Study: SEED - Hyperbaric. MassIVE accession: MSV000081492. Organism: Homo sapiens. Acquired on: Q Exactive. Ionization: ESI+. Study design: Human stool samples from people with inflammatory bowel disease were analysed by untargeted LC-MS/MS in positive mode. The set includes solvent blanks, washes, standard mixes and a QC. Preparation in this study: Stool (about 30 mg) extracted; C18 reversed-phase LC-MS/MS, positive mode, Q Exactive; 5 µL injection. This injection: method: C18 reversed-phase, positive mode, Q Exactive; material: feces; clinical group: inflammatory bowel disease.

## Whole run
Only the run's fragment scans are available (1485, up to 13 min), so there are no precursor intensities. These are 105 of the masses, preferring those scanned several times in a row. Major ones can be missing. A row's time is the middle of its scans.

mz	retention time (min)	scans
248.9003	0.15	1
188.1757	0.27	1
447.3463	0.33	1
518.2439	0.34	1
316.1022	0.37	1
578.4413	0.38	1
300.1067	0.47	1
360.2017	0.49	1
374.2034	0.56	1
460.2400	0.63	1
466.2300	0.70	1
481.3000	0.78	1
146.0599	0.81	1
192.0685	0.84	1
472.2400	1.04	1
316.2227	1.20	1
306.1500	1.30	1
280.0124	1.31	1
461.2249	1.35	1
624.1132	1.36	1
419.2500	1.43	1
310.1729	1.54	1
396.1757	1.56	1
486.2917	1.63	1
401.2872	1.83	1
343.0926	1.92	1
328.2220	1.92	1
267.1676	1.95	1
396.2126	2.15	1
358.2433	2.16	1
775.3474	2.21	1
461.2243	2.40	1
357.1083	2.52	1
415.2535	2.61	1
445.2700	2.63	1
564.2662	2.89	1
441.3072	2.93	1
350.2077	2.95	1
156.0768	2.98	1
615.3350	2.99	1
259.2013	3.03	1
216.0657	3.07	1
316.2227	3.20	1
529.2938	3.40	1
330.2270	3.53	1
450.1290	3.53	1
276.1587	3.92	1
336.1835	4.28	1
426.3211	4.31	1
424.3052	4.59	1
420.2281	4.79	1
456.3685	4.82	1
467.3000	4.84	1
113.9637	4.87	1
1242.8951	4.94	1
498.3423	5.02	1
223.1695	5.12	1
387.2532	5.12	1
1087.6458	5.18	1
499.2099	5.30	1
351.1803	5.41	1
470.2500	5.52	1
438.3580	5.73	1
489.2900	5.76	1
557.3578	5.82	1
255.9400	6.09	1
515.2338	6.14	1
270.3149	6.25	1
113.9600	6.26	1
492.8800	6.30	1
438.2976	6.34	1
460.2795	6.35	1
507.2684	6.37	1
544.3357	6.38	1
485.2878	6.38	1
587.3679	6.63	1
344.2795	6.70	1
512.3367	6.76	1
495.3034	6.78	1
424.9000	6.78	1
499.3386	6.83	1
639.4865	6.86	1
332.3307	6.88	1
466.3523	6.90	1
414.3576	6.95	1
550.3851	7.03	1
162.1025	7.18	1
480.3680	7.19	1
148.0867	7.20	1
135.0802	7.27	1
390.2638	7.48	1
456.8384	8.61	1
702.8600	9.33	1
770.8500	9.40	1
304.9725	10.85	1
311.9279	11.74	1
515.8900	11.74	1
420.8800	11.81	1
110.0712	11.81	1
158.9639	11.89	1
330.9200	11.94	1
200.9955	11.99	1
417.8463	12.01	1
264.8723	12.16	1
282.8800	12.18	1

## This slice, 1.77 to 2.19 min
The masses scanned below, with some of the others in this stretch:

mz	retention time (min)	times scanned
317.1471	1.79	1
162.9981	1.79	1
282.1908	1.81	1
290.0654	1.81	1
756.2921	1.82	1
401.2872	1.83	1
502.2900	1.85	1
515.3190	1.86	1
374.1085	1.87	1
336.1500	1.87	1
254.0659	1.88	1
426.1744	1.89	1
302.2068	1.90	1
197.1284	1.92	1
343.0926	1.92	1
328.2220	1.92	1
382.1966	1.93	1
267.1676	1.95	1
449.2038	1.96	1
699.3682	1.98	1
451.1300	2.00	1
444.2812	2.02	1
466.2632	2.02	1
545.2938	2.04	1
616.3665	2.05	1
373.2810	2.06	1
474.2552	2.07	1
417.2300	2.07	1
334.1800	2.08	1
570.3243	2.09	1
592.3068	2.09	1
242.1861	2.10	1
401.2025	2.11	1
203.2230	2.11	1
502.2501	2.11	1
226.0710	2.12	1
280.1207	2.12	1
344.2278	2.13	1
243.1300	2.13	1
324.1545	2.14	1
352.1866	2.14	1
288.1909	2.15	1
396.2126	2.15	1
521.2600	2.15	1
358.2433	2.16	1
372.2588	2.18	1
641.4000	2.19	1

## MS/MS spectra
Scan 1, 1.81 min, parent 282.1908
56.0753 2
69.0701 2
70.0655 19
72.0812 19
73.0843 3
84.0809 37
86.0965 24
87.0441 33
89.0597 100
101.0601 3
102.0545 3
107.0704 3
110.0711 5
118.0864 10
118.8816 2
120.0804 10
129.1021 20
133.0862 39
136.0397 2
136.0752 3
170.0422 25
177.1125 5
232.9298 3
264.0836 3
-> Ion formula probably C12H28NO6+. Estimated probability 0.70.
Peak formulas, by exact mass: 70.0655 = C4H8N+; 72.0812 = C4H10N+; 84.0809 = C5H10N+; 86.0965 = C5H12N+ (loss of C7H16O6); 87.0441 = C4H7O2+; 89.0597 = C4H9O2+ (loss of C8H19NO4); 118.0864 = C5H12NO2+ (loss of C7H16O4); 120.0804 = C8H10N+; 133.0862 = C6H13O3+ (loss of C6H15NO3); 177.1125 = C8H17O4+ (loss of C4H11NO2)

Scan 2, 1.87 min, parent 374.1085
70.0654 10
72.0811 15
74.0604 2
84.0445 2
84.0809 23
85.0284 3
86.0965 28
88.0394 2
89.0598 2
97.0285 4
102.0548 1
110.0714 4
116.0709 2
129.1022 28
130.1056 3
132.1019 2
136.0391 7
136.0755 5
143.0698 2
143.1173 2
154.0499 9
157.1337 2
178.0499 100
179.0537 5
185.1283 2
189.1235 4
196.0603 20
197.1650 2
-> Fragments with one fitting formula: 154.0499 C7H8NO3+, 129.1022 C6H13N2O+, 86.0965 C5H12N+, 84.0809 C5H10N+, 72.0811 C4H10N+, 70.0654 C4H8N+.

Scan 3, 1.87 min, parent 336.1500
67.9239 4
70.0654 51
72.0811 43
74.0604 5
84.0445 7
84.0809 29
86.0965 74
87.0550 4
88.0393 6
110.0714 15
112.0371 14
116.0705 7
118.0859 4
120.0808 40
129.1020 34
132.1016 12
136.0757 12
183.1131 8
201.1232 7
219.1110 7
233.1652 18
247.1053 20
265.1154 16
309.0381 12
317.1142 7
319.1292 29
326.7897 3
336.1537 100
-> Fragments with one fitting formula: 136.0757 C8H10NO+, 120.0808 C8H10N+, 118.0859 C5H12NO2+, 116.0705 C5H10NO2+, 110.0714 C5H8N3+, 88.0393 C3H6NO2+, 87.0550 C3H7N2O+, 86.0965 C5H12N+, 84.0809 C5H10N+, 84.0445 C4H6NO+, 74.0604 C3H8NO+, 72.0811 C4H10N+, 70.0654 C4H8N+.

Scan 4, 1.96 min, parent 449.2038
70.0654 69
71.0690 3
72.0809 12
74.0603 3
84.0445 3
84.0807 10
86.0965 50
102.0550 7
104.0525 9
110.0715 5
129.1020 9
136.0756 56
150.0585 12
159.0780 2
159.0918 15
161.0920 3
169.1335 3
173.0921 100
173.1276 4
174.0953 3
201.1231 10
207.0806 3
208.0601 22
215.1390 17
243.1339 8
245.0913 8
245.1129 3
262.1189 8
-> Fragments with one fitting formula: 173.0921 C7H13N2O3+, 159.0918 C10H11N2+, 136.0756 C8H10NO+, 102.0550 C4H8NO2+, 86.0965 C5H12N+, 84.0807 C5H10N+, 72.0809 C4H10N+, 70.0654 C4H8N+.

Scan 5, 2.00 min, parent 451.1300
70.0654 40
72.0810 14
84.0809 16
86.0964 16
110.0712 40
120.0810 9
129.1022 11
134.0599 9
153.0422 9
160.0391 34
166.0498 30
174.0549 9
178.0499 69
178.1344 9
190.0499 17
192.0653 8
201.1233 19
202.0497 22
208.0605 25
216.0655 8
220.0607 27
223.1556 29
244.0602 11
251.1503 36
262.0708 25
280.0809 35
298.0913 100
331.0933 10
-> Fragments with one fitting formula: 129.1022 C6H13N2O+, 120.0810 C8H10N+, 110.0712 C5H8N3+, 86.0964 C5H12N+, 84.0809 C5H10N+, 72.0810 C4H10N+, 70.0654 C4H8N+. Tentative formulas, best first: C15H23N4O12+, score 0.49.

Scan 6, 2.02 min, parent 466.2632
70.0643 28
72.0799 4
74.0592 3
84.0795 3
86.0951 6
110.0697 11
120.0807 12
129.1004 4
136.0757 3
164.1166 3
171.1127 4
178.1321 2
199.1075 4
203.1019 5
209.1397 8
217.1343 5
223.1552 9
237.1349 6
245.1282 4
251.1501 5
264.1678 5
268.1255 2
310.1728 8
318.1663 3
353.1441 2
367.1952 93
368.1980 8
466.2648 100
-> C20H37N5NaO6+; most likely C20H37N5O6 as [M+Na]+. No structure assigned. Estimated probability 0.74.
Peak formulas, by exact mass: 70.0643 = C4H8N+; 110.0697 = C3H9N3Na+; 120.0807 = C8H10N+; 171.1127 = C8H15N2O2+; 199.1075 = C9H15N2O3+; 203.1019 = C8H15N2O4+; 209.1397 = C10H17N4O+; 217.1343 = C13H17N2O+; 223.1552 = C11H19N4O+; 237.1349 = C11H17N4O2+; 367.1952 = C15H28N4NaO5+ (loss of C5H9NO); 466.2648 = C20H37N5NaO6+ precursor

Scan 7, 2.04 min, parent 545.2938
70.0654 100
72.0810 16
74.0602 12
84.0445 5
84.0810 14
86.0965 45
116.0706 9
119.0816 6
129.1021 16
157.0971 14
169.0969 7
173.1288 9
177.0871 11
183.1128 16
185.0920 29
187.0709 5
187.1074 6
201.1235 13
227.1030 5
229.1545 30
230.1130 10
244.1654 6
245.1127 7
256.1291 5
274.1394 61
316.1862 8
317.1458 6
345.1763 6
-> Fragments with one fitting formula: 173.1288 C8H17N2O2+, 157.0971 C7H13N2O2+, 129.1021 C6H13N2O+, 119.0816 C4H11N2O2+, 116.0706 C5H10NO2+, 86.0965 C5H12N+, 84.0810 C5H10N+, 74.0602 C3H8NO+, 72.0810 C4H10N+, 70.0654 C4H8N+.

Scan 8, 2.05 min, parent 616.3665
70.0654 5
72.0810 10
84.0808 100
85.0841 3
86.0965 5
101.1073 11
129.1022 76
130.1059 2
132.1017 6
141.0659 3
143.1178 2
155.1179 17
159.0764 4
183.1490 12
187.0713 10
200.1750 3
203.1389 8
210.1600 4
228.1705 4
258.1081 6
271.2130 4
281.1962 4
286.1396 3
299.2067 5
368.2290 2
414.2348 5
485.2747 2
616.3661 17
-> Ion formula probably C27H50N7O9+. Estimated probability 0.59.
Peak formulas, by exact mass: 70.0654 = C4H8N+; 72.0810 = C4H10N+; 84.0808 = C5H10N+; 86.0965 = C5H12N+; 101.1073 = C5H13N2+; 129.1022 = C6H13N2O+; 132.1017 = C6H14NO2+; 155.1179 = C8H15N2O+; 159.0764 = C6H11N2O3+; 183.1490 = C10H19N2O+; 187.0713 = C7H11N2O4+; 203.1389 = C9H19N2O3+; 210.1600 = C11H20N3O+; 228.1705 = C11H22N3O2+; 258.1081 = C10H16N3O5+; 271.2130 = C13H27N4O2+; 414.2348 = C18H32N5O6+; 616.3661 = C27H50N7O9+ precursor

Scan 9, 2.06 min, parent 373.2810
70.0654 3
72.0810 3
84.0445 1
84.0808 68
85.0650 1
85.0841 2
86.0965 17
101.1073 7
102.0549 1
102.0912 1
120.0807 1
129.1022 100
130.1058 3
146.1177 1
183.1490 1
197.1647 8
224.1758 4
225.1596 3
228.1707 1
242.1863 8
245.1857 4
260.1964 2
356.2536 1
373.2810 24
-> Tentatively Leu-Lys-Leu, CC(C)CC(N)C(=O)NC(CCCCN)C(=O)NC(CC(C)C)C(=O)O or a related isomer (C18H36N4O4, [M+H]+). Estimated probability 0.52. Class: Polypeptides.
Peak formulas, by exact mass: 84.0808 = C5H10N+; 86.0965 = C5H12N+; 101.1073 = C5H13N2+; 129.1022 = C6H13N2O+; 197.1647 = C11H21N2O+ (loss of C7H16N2O3); 224.1758 = C12H22N3O+ (loss of C6H15NO3); 242.1863 = C12H24N3O2+ (loss of C6H13NO2); 245.1857 = C12H25N2O3+ (loss of C6H12N2O); 373.2810 = C18H37N4O4+ precursor

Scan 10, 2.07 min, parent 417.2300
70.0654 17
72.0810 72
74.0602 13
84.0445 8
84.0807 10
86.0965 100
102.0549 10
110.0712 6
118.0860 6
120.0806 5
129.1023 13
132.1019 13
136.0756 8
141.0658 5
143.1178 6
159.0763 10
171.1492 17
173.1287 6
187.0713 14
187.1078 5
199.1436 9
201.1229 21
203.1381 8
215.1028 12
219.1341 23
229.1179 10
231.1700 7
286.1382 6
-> Fragments with one fitting formula: 173.1287 C8H17N2O2+, 171.1492 C9H19N2O+, 159.0763 C6H11N2O3+, 143.1178 C7H15N2O+, 141.0658 C6H9N2O2+, 136.0756 C8H10NO+, 132.1019 C6H14NO2+, 129.1023 C6H13N2O+, 118.0860 C5H12NO2+, 110.0712 C5H8N3+, 102.0549 C4H8NO2+, 86.0965 C5H12N+, 84.0807 C5H10N+, 84.0445 C4H6NO+, 74.0602 C3H8NO+, 72.0810 C4H10N+, 70.0654 C4H8N+.

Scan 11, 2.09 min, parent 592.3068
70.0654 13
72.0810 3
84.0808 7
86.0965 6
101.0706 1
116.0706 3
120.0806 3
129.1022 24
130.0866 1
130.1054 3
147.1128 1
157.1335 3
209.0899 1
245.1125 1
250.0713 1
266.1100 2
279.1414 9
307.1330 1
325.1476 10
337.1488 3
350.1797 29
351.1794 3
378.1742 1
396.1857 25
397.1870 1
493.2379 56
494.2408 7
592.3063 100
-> Ion formula probably C25H43N7NaO8+. Estimated probability 0.59.
Peak formulas, by exact mass: 70.0654 = C4H8N+; 72.0810 = C4H10N+; 84.0808 = C5H10N+; 86.0965 = C5H12N+; 116.0706 = C5H10NO2+; 120.0806 = C8H10N+; 129.1022 = C6H13N2O+; 157.1335 = C8H17N2O+; 279.1414 = C8H19N6O5+; 337.1488 = C13H22N4NaO5+; 493.2379 = C20H34N6NaO7+ (loss of C5H9NO); 592.3063 = C25H43N7NaO8+ precursor

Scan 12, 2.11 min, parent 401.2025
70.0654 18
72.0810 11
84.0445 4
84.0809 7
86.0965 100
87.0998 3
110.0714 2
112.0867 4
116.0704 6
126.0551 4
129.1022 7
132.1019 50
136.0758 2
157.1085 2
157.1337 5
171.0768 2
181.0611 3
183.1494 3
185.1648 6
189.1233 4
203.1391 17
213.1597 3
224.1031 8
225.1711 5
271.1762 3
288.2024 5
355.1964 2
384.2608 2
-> Ion formula probably C17H29N4O7+. Estimated probability 0.67.
Peak formulas, by exact mass: 70.0654 = C4H8N+; 72.0810 = C4H10N+; 84.0445 = C4H6NO+; 84.0809 = C5H10N+; 86.0965 = C5H12N+; 116.0704 = C5H10NO2+; 129.1022 = C6H13N2O+; 132.1019 = C6H14NO2+; 157.1337 = C8H17N2O+; 185.1648 = C10H21N2O+; 203.1391 = C9H19N2O3+ (loss of C8H10N2O4); 224.1031 = C10H14N3O3+ (loss of C7H15NO4); 225.1711 = C11H21N4O+ (loss of C6H8O6)

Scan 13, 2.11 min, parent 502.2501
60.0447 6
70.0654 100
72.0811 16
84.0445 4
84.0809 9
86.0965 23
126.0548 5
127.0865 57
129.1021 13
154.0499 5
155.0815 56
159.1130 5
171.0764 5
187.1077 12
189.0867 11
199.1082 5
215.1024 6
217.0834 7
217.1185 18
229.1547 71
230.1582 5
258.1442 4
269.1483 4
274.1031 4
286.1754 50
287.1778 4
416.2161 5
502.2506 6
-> C21H36N5O9+; most likely C21H35N5O9 as [M+H]+. No structure assigned. Estimated probability 0.98. Class: Polypeptides.
Peak formulas, by exact mass: 60.0447 = C2H6NO+; 70.0654 = C4H8N+; 72.0811 = C4H10N+; 84.0809 = C5H10N+; 86.0965 = C5H12N+; 126.0548 = C6H8NO2+; 127.0865 = C6H11N2O+; 129.1021 = C6H13N2O+; 154.0499 = C7H8NO3+; 155.0815 = C7H11N2O2+; 159.1130 = C7H15N2O2+; 171.0764 = C7H11N2O3+; 187.1077 = C8H15N2O3+; 189.0867 = C7H13N2O4+; 199.1082 = C9H15N2O3+; 215.1024 = C9H15N2O4+; 217.1185 = C9H17N2O4+; 229.1547 = C11H21N2O3+; 286.1754 = C13H24N3O4+; 502.2506 = C21H36N5O9+ precursor

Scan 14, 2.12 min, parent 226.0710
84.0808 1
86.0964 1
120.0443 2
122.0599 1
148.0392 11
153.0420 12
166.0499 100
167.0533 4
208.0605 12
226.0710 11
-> C10H12NO5+; most likely C10H11NO5 as [M+H]+. No structure assigned. Estimated probability 1.00. Class: Carboxylic acids and derivatives.
Peak formulas, by exact mass: 148.0392 = C8H6NO2+ (loss of C2H6O3); 153.0420 = C7H7NO3+•; 166.0499 = C8H8NO3+ (loss of C2H4O2); 208.0605 = C10H10NO4+ (loss of H2O); 226.0710 = C10H12NO5+ precursor
Chance of each structure for C10H11NO5 [M+H]+: O=C(O)CCNc1cc(C(=O)O)ccc1O (in silico), p=20%; none of these, p=80%

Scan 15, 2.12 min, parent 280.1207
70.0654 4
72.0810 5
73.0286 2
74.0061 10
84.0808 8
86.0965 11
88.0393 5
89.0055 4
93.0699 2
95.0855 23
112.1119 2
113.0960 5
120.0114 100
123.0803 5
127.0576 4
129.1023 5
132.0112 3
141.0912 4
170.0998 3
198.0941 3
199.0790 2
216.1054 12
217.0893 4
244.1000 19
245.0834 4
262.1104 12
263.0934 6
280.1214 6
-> C11H22NO5S+; most likely C11H21NO5S as [M+H]+. No structure assigned. Estimated probability 0.98. Class: Carboxylic acids and derivatives.
Peak formulas, by exact mass: 72.0810 = C4H10N+; 74.0061 = C2H4NS+; 84.0808 = C5H10N+ (loss of C6H12O5S); 86.0965 = C5H12N+ (loss of C6H10O5S); 88.0393 = C3H6NO2+ (loss of C8H16O3S); 95.0855 = C7H11+ (loss of C4H11NO5S); 113.0960 = C7H13O+ (loss of C4H9NO4S); 120.0114 = C3H6NO2S+ (loss of C8H16O3); 123.0803 = C8H11O+; 216.1054 = C10H18NO2S+ (loss of CH2O2 + H2O); 217.0893 = C10H17O3S+ (loss of CH5NO2); 244.1000 = C11H18NO3S+ (loss of 2 H2O); 245.0834 = C11H17O4S+ (loss of H2O + NH3); 262.1104 = C11H20NO4S+ (loss of H2O); 280.1214 = C11H22NO5S+ precursor
Chance of each structure for C11H21NO5S [M+H]+: CCCCCC(O)C(SCC(N)C(=O)O)C(=O)O (in silico), p=15%; none of these, p=85%

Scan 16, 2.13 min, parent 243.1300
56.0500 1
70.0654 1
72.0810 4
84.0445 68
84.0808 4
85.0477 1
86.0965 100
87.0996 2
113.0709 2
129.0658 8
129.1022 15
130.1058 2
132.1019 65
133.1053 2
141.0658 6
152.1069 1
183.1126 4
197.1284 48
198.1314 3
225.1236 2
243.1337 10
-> Fragments with one fitting formula: 132.1019 C6H14NO2+, 129.1022 C6H13N2O+, 86.0965 C5H12N+.

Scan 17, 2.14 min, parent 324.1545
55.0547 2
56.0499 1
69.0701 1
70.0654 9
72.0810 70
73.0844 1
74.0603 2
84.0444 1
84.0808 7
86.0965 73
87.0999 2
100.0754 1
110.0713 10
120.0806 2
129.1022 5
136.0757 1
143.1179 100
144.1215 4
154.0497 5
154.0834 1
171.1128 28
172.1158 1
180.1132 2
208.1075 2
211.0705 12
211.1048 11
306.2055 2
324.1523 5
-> Fragments with one fitting formula: 171.1128 C8H15N2O2+, 143.1179 C7H15N2O+, 129.1022 C6H13N2O+, 110.0713 C5H8N3+, 86.0965 C5H12N+, 84.0808 C5H10N+, 72.0810 C4H10N+, 70.0654 C4H8N+. Tentative formulas, best first: C15H22N3O5+, score 0.17.

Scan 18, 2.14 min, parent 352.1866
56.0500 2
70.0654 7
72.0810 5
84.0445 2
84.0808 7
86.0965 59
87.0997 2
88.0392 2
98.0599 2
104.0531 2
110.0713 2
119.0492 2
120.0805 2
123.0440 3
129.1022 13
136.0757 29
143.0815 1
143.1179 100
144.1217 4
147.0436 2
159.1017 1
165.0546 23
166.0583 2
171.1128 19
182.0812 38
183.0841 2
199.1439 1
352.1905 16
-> C17H26N3O5+; most likely C17H25N3O5 as [M+H]+. No structure assigned. Estimated probability 0.98.
Peak formulas, by exact mass: 70.0654 = C4H8N+; 72.0810 = C4H10N+; 84.0808 = C5H10N+; 86.0965 = C5H12N+; 129.1022 = C6H13N2O+; 136.0757 = C8H10NO+; 143.1179 = C7H15N2O+; 165.0546 = C9H9O3+ (loss of C8H17N3O2); 171.1128 = C8H15N2O2+ (loss of C9H11NO3); 182.0812 = C9H12NO3+ (loss of C8H14N2O2); 352.1905 = C17H26N3O5+ precursor
Chance of each structure for C17H25N3O5 [M+H]+: Gly-Leu-Tyr, CC(C)CC(NC(=O)CN)C(=O)NC(Cc1ccc(O)cc1)C(=O)O, p=7%; Gly-Ile-Tyr, CCC(C)C(NC(=O)CN)C(=O)NC(Cc1ccc(O)cc1)C(=O)O, p=6%; Ile-Gly-Tyr, CCC(C)C(N)C(=O)NCC(=O)NC(Cc1ccc(O)cc1)C(=O)O, p=6%; Leu-Gly-Tyr, CC(C)CC(N)C(=O)NCC(=O)NC(Cc1ccc(O)cc1)C(=O)O, p=5%; none of these, p=76%

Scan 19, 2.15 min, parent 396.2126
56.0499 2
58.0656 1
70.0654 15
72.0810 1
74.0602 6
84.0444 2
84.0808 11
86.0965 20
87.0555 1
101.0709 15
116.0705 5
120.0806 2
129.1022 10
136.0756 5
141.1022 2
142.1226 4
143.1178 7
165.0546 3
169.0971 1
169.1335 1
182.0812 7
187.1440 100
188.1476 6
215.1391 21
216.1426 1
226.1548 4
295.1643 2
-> C19H30N3O6+; most likely C19H29N3O6 as [M+H]+. No structure assigned. Estimated probability 1.00. Class: Polypeptides.
Peak formulas, by exact mass: 70.0654 = C4H8N+; 74.0602 = C3H8NO+; 84.0808 = C5H10N+; 86.0965 = C5H12N+; 101.0709 = C4H9N2O+; 116.0705 = C5H10NO2+; 129.1022 = C6H13N2O+; 136.0756 = C8H10NO+; 143.1178 = C7H15N2O+; 182.0812 = C9H12NO3+; 187.1440 = C9H19N2O2+; 215.1391 = C10H19N2O3+ (loss of C9H11NO3)
Chance of each structure for C19H29N3O6 [M+H]+: Thr-Leu-Tyr, CC(C)CC(NC(=O)C(N)C(C)O)C(=O)NC(Cc1ccc(O)cc1)C(=O)O, p=27%; Thr-Ile-Tyr, CCC(C)C(NC(=O)C(N)C(C)O)C(=O)NC(Cc1ccc(O)cc1)C(=O)O, p=11%; none of these, p=62%

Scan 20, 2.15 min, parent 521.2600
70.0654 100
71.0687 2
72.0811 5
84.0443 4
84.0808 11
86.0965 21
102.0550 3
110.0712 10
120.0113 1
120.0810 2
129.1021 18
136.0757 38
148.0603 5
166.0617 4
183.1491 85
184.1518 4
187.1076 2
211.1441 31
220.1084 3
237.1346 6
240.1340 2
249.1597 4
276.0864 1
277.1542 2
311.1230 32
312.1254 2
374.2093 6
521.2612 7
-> C25H37N4O8+; most likely C25H36N4O8 as [M+H]+. No structure assigned. Estimated probability 0.96. Class: Polypeptides.
Peak formulas, by exact mass: 70.0654 = C4H8N+; 72.0811 = C4H10N+; 84.0443 = C4H6NO+; 84.0808 = C5H10N+; 86.0965 = C5H12N+; 110.0712 = C5H8N3+; 129.1021 = C6H13N2O+; 136.0757 = C8H10NO+; 148.0603 = C5H10NO4+; 166.0617 = C7H8N3O2+; 183.1491 = C10H19N2O+; 211.1441 = C11H19N2O2+; 237.1346 = C11H17N4O2+; 249.1597 = C14H21N2O2+; 311.1230 = C14H19N2O6+; 521.2612 = C25H37N4O8+ precursor
Chance of each structure for C25H36N4O8 [M+H]+: CCC(C)C(NC(=O)C1CCCN1)C(=O)NC(Cc1ccc(O)cc1)C(=O)NC(CCC(=O)O)C(=O)O (in silico), p=15%; CC(C)CC(NC(=O)C1CCCN1)C(=O)NC(Cc1ccc(O)cc1)C(=O)NC(CCC(=O)O)C(=O)O (in silico), p=9%; none of these, p=76%

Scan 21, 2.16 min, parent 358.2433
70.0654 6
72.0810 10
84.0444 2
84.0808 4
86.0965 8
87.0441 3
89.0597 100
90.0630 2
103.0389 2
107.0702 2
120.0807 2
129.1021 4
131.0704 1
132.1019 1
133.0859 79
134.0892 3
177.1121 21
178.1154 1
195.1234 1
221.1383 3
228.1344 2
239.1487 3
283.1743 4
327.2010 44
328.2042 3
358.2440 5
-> C15H36NO8+; most likely C15H32O8 as [M+NH4]+. No structure assigned. Estimated probability 0.94. Class: Organooxygen compounds.
Peak formulas, by exact mass: 89.0597 = C4H9O2+; 133.0859 = C6H13O3+; 177.1121 = C8H17O4+; 327.2010 = C14H31O8+ (loss of CH5N); 358.2440 = C15H36NO8+ precursor

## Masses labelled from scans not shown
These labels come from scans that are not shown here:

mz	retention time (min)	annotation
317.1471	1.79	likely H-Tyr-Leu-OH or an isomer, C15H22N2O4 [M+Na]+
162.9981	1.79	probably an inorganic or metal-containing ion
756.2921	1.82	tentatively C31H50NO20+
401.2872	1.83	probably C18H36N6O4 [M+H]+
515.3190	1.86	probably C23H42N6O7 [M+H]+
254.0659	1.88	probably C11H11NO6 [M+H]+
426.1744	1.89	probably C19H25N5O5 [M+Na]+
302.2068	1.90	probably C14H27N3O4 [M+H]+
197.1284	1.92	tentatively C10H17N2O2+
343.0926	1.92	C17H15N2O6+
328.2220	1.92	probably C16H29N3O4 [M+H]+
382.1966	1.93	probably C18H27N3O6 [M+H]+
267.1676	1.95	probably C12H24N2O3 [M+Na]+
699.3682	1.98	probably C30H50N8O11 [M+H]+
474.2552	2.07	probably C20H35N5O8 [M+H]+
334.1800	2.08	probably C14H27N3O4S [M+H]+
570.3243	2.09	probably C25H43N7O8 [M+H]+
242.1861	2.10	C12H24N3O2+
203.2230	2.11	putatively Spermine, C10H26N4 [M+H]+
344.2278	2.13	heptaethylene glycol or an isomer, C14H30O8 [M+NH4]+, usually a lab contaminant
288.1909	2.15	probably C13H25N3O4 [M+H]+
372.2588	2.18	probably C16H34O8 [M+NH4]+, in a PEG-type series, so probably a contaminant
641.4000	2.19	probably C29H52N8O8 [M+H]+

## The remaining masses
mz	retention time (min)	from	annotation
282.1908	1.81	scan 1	tentatively C12H28NO6+
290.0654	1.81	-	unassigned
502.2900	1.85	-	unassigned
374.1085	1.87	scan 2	unassigned
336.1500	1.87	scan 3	unassigned
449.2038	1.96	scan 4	unassigned
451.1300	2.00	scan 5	unassigned
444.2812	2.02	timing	probably [M+H]+ of the molecule that gives 466.2632 (C20H37N5O6)
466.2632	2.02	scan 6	probably C20H37N5O6 [M+Na]+
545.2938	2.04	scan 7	unassigned
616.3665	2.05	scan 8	tentatively C27H50N7O9+
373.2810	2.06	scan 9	tentatively Leu-Lys-Leu or an isomer, C18H36N4O4 [M+H]+
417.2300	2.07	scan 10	unassigned
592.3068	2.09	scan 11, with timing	probably [M+Na]+ of the molecule that gives 570.3243 (C25H43N7O8)
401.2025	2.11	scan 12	tentatively C17H29N4O7+
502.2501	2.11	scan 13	probably C21H35N5O9 [M+H]+
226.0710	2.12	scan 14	probably C10H11NO5 [M+H]+
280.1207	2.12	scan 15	probably C11H21NO5S [M+H]+
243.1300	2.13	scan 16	unassigned
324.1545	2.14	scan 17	unassigned
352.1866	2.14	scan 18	probably C17H25N3O5 [M+H]+
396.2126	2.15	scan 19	probably C19H29N3O6 [M+H]+
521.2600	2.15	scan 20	probably C25H36N4O8 [M+H]+
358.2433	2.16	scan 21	probably C15H32O8 [M+NH4]+

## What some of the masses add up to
- At 2.02 min, 2 masses probably come from one molecule, C20H37N5O6: 466.2632 [M+Na]+ and 444.2812 [M+H]+.
- At 2.09 min, 2 masses probably come from one molecule, C25H43N7O8: 570.3243 [M+H]+ and 592.3068 [M+Na]+.